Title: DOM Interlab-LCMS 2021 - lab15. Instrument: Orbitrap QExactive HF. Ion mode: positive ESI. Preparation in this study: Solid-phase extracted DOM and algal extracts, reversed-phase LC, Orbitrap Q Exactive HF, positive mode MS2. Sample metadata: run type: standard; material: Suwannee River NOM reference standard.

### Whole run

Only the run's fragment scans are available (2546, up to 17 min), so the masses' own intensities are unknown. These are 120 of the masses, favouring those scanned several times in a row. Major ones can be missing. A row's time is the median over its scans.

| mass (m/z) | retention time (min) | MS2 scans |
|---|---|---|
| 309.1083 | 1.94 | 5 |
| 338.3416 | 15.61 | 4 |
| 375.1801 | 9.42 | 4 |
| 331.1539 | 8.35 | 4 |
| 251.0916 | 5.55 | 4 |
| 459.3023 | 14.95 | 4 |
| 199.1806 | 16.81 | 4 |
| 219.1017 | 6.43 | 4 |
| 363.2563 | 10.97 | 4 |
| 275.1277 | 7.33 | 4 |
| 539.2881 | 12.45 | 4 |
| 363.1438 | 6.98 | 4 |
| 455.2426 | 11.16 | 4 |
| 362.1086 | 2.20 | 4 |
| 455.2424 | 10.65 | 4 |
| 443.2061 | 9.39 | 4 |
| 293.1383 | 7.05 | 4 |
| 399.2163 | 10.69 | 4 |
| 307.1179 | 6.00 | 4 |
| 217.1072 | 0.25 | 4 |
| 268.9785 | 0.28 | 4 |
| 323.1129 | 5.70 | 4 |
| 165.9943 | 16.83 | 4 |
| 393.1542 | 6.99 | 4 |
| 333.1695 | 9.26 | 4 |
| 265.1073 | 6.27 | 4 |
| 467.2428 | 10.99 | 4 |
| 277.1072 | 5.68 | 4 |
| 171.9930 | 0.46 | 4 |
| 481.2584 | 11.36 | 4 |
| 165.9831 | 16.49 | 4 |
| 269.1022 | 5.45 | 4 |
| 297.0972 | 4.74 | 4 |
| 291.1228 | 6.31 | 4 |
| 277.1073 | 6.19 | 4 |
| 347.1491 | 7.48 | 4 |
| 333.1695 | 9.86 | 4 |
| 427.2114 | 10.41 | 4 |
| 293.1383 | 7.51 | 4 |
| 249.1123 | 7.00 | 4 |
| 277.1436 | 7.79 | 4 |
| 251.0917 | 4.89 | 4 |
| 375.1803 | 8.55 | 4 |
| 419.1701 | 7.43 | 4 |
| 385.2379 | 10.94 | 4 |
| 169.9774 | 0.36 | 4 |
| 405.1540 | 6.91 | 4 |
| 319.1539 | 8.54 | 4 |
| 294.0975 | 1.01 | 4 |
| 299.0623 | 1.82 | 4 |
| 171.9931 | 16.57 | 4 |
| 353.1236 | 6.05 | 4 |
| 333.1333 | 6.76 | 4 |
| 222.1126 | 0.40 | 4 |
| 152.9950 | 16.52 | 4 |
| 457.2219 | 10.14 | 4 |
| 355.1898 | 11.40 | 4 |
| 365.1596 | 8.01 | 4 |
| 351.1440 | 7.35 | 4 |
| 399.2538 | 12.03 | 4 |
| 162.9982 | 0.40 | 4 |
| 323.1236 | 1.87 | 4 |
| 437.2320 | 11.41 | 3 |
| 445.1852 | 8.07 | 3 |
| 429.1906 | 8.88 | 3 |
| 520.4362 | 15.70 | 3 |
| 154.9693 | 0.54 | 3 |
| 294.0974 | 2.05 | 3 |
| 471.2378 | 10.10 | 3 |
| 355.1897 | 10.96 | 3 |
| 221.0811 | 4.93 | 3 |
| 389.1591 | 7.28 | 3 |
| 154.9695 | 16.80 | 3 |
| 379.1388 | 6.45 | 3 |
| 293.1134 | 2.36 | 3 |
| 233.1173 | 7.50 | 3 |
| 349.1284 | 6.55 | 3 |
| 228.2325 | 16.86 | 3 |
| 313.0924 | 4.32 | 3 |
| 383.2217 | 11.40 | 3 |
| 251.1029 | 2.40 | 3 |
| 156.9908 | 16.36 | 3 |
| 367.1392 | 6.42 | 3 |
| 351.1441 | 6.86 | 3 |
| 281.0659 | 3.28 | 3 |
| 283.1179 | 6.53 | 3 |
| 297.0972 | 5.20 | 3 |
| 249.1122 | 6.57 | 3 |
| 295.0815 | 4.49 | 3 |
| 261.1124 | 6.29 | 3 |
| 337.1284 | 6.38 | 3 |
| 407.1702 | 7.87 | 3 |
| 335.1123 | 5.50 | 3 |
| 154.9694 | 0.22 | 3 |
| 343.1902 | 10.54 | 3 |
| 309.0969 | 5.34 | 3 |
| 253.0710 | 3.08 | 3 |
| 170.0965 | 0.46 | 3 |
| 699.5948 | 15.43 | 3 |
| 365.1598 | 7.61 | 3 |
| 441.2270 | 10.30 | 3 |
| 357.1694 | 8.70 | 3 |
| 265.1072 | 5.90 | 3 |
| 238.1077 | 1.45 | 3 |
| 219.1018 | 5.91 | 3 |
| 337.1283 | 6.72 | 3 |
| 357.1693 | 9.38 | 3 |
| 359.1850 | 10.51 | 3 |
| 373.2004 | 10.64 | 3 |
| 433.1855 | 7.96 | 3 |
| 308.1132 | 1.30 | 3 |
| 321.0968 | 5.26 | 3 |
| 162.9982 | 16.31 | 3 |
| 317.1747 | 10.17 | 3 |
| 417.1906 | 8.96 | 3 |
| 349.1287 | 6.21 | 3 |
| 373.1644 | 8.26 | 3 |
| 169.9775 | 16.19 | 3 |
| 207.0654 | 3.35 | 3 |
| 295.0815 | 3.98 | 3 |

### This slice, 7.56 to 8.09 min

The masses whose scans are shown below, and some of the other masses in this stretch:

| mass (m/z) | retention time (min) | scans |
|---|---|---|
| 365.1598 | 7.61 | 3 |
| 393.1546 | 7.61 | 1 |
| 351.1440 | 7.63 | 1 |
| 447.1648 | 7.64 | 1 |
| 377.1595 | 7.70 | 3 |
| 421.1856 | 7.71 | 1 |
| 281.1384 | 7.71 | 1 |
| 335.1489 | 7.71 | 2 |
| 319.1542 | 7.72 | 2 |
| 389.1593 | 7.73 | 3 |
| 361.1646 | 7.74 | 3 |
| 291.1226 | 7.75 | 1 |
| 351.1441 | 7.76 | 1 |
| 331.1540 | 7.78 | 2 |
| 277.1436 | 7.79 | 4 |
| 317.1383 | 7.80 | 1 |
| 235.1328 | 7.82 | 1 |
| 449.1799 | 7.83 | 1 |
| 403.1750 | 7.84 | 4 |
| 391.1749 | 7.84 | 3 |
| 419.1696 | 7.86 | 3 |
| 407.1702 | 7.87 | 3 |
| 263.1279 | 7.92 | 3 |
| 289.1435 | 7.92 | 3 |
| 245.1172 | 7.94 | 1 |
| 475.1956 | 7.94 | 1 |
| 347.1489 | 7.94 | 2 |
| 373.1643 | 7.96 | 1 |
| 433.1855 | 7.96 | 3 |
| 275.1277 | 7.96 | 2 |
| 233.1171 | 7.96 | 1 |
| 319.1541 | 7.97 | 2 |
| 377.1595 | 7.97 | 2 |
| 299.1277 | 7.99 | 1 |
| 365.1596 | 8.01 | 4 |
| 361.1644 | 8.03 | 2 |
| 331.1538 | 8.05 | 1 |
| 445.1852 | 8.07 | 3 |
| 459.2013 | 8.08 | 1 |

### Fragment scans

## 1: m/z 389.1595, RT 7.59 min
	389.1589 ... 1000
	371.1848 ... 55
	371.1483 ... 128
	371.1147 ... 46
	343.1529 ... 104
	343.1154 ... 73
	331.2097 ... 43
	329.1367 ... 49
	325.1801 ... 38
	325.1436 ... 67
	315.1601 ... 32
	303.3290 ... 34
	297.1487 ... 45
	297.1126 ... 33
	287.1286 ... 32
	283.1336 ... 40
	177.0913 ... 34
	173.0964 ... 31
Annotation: Composition C21H25O7+; not identified further. Estimated probability 0.96.
Peak formulas, by exact mass: 173.0964 C12H13O+ | 177.0913 C11H13O2+ | 283.1336 C18H19O3+ (loss of C3H6O4) | 287.1286 C17H19O4+ (loss of C4H6O3) | 297.1126 C18H17O4+ (loss of C3H8O3) | 297.1487 C19H21O3+ (loss of C2H4O4) | 315.1601 C19H23O4+ (loss of C2H2O3) | 325.1436 C20H21O4+ (loss of CH2O2 + H2O) | 389.1589 C21H25O7+ (precursor)

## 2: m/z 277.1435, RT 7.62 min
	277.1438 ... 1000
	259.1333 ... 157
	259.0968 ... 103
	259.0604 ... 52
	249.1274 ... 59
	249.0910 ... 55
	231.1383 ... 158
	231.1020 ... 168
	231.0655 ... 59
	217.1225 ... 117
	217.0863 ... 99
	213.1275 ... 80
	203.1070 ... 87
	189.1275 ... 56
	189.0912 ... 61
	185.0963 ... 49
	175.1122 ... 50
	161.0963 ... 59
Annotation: Composition C16H21O4+; not identified further. Estimated probability 0.99.
Peak formulas, by exact mass: 161.0963 C11H13O+ (loss of C5H8O3) | 175.1122 C12H15O+ (loss of C4H6O3) | 185.0963 C13H13O+ (loss of C3H8O3) | 189.0912 C12H13O2+ (loss of C4H8O2) | 189.1275 C13H17O+ (loss of C3H4O3) | 203.1070 C13H15O2+ (loss of C3H6O2) | 213.1275 C15H17O+ (loss of CH2O2 + H2O) | 217.0863 C13H13O3+ (loss of C3H8O) | 217.1225 C14H17O2+ (loss of C2H4O2) | 231.1020 C14H15O3+ (loss of C2H6O) | 231.1383 C15H19O2+ (loss of CH2O2) | 259.1333 C16H19O3+ (loss of H2O) | 277.1438 C16H21O4+ (precursor)

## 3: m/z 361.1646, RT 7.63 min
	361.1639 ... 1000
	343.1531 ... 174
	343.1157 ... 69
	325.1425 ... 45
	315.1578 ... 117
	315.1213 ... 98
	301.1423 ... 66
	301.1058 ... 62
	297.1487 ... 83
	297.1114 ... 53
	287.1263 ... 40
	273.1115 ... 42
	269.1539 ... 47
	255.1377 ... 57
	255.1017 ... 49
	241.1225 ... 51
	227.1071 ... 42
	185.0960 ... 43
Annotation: Losses from the precursor: CH2O2 + H2O to 297.1487.

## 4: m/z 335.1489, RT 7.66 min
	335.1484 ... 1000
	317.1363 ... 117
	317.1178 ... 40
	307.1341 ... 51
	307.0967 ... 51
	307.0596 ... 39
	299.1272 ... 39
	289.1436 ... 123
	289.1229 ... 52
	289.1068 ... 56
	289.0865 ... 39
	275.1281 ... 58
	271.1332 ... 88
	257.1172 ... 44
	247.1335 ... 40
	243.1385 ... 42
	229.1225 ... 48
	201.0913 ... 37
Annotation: C18H23O6+; most likely C18H22O6 as [M+H]+. No structure assigned. Estimated probability 0.88.
Peak formulas, by exact mass: 201.0913 C13H13O2+ (loss of C5H10O4) | 229.1225 C15H17O2+ (loss of C3H6O4) | 243.1385 C16H19O2+ (loss of C2H4O4) | 247.1335 C15H19O3+ (loss of C3H4O3) | 271.1332 C17H19O3+ (loss of CH2O2 + H2O) | 275.1281 C16H19O4+ (loss of C2H4O2) | 289.1436 C17H21O4+ (loss of CH2O2) | 335.1484 C18H23O6+ (precursor)

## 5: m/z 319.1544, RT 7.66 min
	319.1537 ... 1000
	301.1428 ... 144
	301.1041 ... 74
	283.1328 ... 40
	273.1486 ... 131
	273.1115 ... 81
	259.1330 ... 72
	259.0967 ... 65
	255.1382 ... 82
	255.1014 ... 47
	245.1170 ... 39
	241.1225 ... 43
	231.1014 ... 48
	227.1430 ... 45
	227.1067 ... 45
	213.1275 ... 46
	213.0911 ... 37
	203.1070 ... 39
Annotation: C18H23O5+; most likely C18H22O5 as [M+H]+. No structure assigned.

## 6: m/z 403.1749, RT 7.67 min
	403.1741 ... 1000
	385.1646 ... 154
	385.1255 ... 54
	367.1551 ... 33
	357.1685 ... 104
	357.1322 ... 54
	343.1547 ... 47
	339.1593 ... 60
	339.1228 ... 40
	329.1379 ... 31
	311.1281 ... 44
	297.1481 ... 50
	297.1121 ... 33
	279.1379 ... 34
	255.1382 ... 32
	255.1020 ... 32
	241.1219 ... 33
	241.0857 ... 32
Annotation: Losses from the precursor: 2 H2O to 367.1551, C2H4O2 to 343.1547, CH2O2 + H2O to 339.1593.

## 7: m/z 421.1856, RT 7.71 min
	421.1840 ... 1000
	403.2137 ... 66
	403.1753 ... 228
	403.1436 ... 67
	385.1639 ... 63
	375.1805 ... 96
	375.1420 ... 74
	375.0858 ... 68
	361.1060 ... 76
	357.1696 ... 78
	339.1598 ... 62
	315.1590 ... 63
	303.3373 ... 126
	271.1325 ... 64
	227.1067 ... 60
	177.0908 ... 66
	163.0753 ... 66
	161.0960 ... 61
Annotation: Unassigned.

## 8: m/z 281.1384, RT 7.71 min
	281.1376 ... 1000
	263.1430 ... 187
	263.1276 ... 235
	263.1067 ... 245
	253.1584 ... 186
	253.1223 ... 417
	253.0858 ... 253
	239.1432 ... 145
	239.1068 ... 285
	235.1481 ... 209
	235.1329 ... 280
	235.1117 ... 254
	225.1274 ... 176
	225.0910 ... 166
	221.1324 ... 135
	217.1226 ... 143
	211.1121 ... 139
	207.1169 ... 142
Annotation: Best ion formula, uncertain: C15H21O5+.

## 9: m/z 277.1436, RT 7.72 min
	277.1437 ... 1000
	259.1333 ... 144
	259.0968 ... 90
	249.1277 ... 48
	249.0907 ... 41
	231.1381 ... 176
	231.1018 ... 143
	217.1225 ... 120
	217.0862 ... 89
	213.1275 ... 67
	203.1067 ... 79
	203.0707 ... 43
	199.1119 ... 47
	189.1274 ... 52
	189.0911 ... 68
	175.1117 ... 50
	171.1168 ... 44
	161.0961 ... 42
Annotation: Composition C16H21O4+; not identified further. Estimated probability 0.99.
Peak formulas, by exact mass: 161.0961 C11H13O+ (loss of C5H8O3) | 171.1168 C13H15+ (loss of C3H6O4) | 175.1117 C12H15O+ (loss of C4H6O3) | 189.0911 C12H13O2+ (loss of C4H8O2) | 189.1274 C13H17O+ (loss of C3H4O3) | 199.1119 C14H15O+ (loss of C2H6O3) | 203.0707 C12H11O3+ (loss of C4H10O) | 203.1067 C13H15O2+ (loss of C3H6O2) | 213.1275 C15H17O+ (loss of CH2O2 + H2O) | 217.0862 C13H13O3+ (loss of C3H8O) | 217.1225 C14H17O2+ (loss of C2H4O2) | 231.1018 C14H15O3+ (loss of C2H6O) | 231.1381 C15H19O2+ (loss of CH2O2) | 259.1333 C16H19O3+ (loss of H2O) | 277.1437 C16H21O4+ (precursor)

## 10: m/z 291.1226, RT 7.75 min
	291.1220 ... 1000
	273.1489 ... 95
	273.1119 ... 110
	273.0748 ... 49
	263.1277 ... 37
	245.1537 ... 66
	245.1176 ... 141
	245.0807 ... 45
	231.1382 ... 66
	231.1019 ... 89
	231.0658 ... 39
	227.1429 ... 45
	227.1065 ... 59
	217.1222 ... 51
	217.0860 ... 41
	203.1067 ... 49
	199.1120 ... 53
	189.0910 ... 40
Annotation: Losses from the precursor: CH2O2 to 245.1176, C2H4O2 to 231.1019, CH2O2 + H2O to 227.1065, C2H2O3 to 217.1222.

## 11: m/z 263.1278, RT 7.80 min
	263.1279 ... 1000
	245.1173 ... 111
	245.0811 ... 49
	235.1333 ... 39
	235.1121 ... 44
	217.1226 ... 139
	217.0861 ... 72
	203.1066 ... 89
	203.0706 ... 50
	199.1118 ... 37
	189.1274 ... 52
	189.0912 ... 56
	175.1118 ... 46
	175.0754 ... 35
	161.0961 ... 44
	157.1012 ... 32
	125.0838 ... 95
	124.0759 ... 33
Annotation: Composition C15H19O4+; not identified further. Estimated probability 0.99.
Peak formulas, by exact mass: 157.1012 C12H13+ (loss of C3H6O4) | 161.0961 C11H13O+ (loss of C4H6O3) | 175.0754 C11H11O2+ (loss of C4H8O2) | 175.1118 C12H15O+ (loss of C3H4O3) | 189.0912 C12H13O2+ (loss of C3H6O2) | 189.1274 C13H17O+ (loss of C2H2O3) | 199.1118 C14H15O+ (loss of CH2O2 + H2O) | 203.0706 C12H11O3+ (loss of C3H8O) | 203.1066 C13H15O2+ (loss of C2H4O2) | 217.0861 C13H13O3+ (loss of C2H6O) | 217.1226 C14H17O2+ (loss of CH2O2) | 235.1333 C14H19O3+ (loss of CO) | 245.1173 C15H17O3+ (loss of H2O) | 263.1279 C15H19O4+ (precursor)

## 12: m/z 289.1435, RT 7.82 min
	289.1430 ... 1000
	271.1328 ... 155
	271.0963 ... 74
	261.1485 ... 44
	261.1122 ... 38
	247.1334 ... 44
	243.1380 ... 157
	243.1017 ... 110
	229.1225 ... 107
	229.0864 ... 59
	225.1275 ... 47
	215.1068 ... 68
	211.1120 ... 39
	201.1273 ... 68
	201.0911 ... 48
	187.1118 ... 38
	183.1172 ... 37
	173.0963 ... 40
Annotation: Composition C17H21O4+; not identified further. Estimated probability 1.00.
Peak formulas, by exact mass: 173.0963 C12H13O+ (loss of C5H8O3) | 183.1172 C14H15+ (loss of C3H6O4) | 187.1118 C13H15O+ (loss of C4H6O3) | 201.0911 C13H13O2+ (loss of C4H8O2) | 201.1273 C14H17O+ (loss of C3H4O3) | 211.1120 C15H15O+ (loss of C2H6O3) | 215.1068 C14H15O2+ (loss of C3H6O2) | 225.1275 C16H17O+ (loss of CH2O2 + H2O) | 229.0864 C14H13O3+ (loss of C3H8O) | 229.1225 C15H17O2+ (loss of C2H4O2) | 243.1017 C15H15O3+ (loss of C2H6O) | 243.1380 C16H19O2+ (loss of CH2O2) | 247.1334 C15H19O3+ (loss of C2H2O) | 261.1122 C15H17O4+ (loss of C2H4) | 289.1430 C17H21O4+ (precursor)

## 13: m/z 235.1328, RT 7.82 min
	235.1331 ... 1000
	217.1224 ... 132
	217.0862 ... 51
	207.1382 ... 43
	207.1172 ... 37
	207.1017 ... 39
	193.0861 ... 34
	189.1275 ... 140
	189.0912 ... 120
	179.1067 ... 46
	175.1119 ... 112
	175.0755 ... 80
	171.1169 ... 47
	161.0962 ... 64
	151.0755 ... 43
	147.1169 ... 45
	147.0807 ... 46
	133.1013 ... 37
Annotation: Composition C14H19O3+; not identified further. Estimated probability 1.00.
Peak formulas, by exact mass: 133.1013 C10H13+ (loss of C4H6O3) | 147.0807 C10H11O+ (loss of C4H8O2) | 147.1169 C11H15+ (loss of C3H4O3) | 151.0755 C9H11O2+ (loss of C5H8O) | 161.0962 C11H13O+ (loss of C3H6O2) | 171.1169 C13H15+ (loss of CH2O2 + H2O) | 175.0755 C11H11O2+ (loss of C3H8O) | 175.1119 C12H15O+ (loss of C2H4O2) | 179.1067 C11H15O2+ (loss of C3H4O) | 189.0912 C12H13O2+ (loss of C2H6O) | 189.1275 C13H17O+ (loss of CH2O2) | 193.0861 C11H13O3+ (loss of C3H6) | 207.1017 C12H15O3+ (loss of C2H4) | 207.1382 C13H19O2+ (loss of CO) | 217.1224 C14H17O2+ (loss of H2O) | 235.1331 C14H19O3+ (precursor)

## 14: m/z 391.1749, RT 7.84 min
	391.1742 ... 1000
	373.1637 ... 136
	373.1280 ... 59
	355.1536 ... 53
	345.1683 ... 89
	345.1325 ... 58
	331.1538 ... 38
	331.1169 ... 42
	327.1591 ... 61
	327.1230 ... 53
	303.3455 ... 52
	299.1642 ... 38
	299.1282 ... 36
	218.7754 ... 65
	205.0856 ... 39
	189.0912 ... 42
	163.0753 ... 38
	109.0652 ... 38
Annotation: Losses from the precursor: CH2O2 + H2O to 327.1591. Fragments with one fitting formula: 109.0652 C7H9O+.

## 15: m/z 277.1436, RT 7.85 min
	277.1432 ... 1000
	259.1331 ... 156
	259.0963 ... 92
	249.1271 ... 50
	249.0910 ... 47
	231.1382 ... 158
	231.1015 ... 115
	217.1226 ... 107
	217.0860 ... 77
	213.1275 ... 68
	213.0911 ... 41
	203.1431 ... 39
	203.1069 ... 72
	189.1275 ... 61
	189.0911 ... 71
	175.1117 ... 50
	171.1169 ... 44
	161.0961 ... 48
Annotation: Composition C16H21O4+; not identified further. Estimated probability 0.99.
Peak formulas, by exact mass: 161.0961 C11H13O+ (loss of C5H8O3) | 171.1169 C13H15+ (loss of C3H6O4) | 175.1117 C12H15O+ (loss of C4H6O3) | 189.0911 C12H13O2+ (loss of C4H8O2) | 189.1275 C13H17O+ (loss of C3H4O3) | 203.1069 C13H15O2+ (loss of C3H6O2) | 203.1431 C14H19O+ (loss of C2H2O3) | 213.0911 C14H13O2+ | 213.1275 C15H17O+ (loss of CH2O2 + H2O) | 217.0860 C13H13O3+ (loss of C3H8O) | 217.1226 C14H17O2+ (loss of C2H4O2) | 231.1382 C15H19O2+ (loss of CH2O2) | 259.1331 C16H19O3+ (loss of H2O) | 277.1432 C16H21O4+ (precursor)

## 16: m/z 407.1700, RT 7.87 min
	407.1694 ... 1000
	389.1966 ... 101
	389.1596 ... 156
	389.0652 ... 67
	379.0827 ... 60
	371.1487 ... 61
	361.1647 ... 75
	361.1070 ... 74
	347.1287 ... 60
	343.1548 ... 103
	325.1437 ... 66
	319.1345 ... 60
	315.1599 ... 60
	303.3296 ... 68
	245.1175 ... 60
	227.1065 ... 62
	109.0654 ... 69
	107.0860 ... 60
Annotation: Composition C21H27O8+; not identified further.

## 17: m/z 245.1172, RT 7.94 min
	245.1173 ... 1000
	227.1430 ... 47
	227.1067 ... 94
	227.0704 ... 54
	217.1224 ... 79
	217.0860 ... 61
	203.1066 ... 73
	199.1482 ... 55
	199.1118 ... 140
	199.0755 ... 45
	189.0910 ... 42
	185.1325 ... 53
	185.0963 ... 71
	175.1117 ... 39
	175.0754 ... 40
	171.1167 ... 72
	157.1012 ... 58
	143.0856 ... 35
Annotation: Composition C15H17O3+; not identified further. Estimated probability 1.00.
Peak formulas, by exact mass: 143.0856 C11H11+ (loss of C4H6O3) | 157.1012 C12H13+ (loss of C3H4O3) | 171.1167 C13H15+ (loss of C2H2O3) | 175.0754 C11H11O2+ (loss of C4H6O) | 175.1117 C12H15O+ (loss of C3H2O2) | 185.0963 C13H13O+ (loss of C2H4O2) | 189.0910 C12H13O2+ (loss of C3H4O) | 199.0755 C13H11O2+ (loss of C2H6O) | 199.1118 C14H15O+ (loss of CH2O2) | 203.1066 C13H15O2+ (loss of C2H2O) | 217.0860 C13H13O3+ (loss of C2H4) | 217.1224 C14H17O2+ (loss of CO) | 227.1067 C15H15O2+ (loss of H2O) | 245.1173 C15H17O3+ (precursor)

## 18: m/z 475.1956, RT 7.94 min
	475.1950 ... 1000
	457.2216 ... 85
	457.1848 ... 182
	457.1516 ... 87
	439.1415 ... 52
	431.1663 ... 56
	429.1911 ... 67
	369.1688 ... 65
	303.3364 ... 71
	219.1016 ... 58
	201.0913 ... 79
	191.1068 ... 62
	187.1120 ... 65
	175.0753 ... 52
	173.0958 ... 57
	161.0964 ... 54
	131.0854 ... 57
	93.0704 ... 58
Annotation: Losses from the precursor: CH2O2 to 429.1911. Fragments with one fitting formula: 93.0704 C7H9+.

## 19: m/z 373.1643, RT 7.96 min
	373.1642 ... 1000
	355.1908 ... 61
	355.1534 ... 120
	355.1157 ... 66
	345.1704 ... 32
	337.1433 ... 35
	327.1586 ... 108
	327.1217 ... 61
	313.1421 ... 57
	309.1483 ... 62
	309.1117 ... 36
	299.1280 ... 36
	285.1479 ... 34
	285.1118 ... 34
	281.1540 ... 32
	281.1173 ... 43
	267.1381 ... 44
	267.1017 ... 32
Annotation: Best ion formula, uncertain: C21H25O6+.

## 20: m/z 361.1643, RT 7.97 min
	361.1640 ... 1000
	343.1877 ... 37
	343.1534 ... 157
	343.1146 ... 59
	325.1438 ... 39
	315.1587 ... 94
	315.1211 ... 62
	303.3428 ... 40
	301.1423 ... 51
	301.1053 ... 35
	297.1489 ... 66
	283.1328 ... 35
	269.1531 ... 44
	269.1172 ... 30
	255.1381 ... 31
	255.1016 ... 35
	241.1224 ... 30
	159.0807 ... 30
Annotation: Composition C20H25O6+; not identified further. A better scan would help confirm this.

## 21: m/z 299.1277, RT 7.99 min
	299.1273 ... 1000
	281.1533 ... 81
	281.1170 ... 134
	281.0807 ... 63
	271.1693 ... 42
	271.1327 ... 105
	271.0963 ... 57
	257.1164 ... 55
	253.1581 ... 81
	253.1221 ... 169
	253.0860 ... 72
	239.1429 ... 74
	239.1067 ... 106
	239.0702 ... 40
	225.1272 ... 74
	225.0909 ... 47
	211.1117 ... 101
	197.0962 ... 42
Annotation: Losses from the precursor: CH2O2 to 253.1221, C2H6O to 253.0860, C2H4O2 to 239.1067, C2H2O3 to 225.1272.

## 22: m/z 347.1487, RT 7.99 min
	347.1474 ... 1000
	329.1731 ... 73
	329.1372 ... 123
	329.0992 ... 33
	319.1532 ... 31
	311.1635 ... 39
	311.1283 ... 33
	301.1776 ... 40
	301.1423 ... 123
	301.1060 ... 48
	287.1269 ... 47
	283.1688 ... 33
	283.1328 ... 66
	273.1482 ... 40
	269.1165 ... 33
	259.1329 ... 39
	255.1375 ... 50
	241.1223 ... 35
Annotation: Losses from the precursor: 2 H2O to 311.1283, CH2O2 + H2O to 283.1328.

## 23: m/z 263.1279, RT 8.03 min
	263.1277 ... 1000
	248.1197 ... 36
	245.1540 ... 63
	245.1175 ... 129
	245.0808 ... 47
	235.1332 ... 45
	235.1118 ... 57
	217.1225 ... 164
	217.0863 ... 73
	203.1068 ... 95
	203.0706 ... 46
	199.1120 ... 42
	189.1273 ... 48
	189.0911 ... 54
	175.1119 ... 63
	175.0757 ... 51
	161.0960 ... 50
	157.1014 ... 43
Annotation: Composition C15H19O4+; not identified further. Estimated probability 1.00.
Peak formulas, by exact mass: 157.1014 C12H13+ (loss of C3H6O4) | 161.0960 C11H13O+ (loss of C4H6O3) | 175.0757 C11H11O2+ (loss of C4H8O2) | 175.1119 C12H15O+ (loss of C3H4O3) | 189.0911 C12H13O2+ (loss of C3H6O2) | 189.1273 C13H17O+ (loss of C2H2O3) | 199.1120 C14H15O+ (loss of CH2O2 + H2O) | 203.0706 C12H11O3+ (loss of C3H8O) | 203.1068 C13H15O2+ (loss of C2H4O2) | 217.0863 C13H13O3+ (loss of C2H6O) | 217.1225 C14H17O2+ (loss of CH2O2) | 235.1332 C14H19O3+ (loss of CO) | 245.1175 C15H17O3+ (loss of H2O) | 263.1277 C15H19O4+ (precursor)

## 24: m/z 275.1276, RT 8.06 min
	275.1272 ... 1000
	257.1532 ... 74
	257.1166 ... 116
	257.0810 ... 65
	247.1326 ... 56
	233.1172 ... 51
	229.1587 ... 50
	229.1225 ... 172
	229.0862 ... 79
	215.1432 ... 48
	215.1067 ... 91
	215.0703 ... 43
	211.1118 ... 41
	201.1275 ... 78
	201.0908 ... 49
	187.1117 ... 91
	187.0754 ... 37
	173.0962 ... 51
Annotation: Losses from the precursor: CH2O2 to 229.1225, C2H6O to 229.0862, C2H4O2 to 215.1067, C2H2O3 to 201.1275.

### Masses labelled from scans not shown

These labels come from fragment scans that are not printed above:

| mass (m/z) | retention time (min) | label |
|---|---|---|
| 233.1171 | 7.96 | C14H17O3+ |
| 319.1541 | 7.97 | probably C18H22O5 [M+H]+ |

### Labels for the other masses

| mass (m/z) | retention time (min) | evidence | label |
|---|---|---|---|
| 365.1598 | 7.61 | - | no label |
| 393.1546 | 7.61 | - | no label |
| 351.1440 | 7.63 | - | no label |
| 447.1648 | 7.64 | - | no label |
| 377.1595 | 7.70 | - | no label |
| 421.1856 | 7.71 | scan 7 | no label |
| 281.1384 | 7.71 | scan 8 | tentatively C15H21O5+ |
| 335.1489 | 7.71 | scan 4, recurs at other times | probably C18H22O6 [M+H]+ (perhaps background, or a peak's tail) |
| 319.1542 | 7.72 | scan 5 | probably C18H22O5 [M+H]+ |
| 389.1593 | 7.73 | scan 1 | C21H25O7+ |
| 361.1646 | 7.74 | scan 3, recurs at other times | no label (perhaps background, or a peak's tail) |
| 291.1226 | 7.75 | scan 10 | no label |
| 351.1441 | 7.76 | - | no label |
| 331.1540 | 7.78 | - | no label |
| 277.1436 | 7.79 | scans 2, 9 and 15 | C16H21O4+ |
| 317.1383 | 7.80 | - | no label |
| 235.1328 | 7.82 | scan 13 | C14H19O3+ |
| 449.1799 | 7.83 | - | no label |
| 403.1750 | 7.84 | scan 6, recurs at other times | no label (perhaps background, or a peak's tail) |
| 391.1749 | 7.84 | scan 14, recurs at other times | no label (perhaps background, or a peak's tail) |
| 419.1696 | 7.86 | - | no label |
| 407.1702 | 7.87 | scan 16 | probably C21H27O8+ |
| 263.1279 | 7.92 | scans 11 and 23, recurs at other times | C15H19O4+ (perhaps background, or a peak's tail) |
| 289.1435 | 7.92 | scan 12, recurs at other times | C17H21O4+ (perhaps background, or a peak's tail) |
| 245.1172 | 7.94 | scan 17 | C15H17O3+ |
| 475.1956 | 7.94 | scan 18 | no label |
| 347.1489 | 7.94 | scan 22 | no label |
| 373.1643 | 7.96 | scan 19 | tentatively C21H25O6+ |
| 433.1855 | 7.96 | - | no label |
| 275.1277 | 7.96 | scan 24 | no label |
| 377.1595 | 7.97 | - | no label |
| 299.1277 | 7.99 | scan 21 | no label |
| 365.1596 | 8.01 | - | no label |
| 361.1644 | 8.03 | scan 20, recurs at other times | probably C20H25O6+ (perhaps background, or a peak's tail) |
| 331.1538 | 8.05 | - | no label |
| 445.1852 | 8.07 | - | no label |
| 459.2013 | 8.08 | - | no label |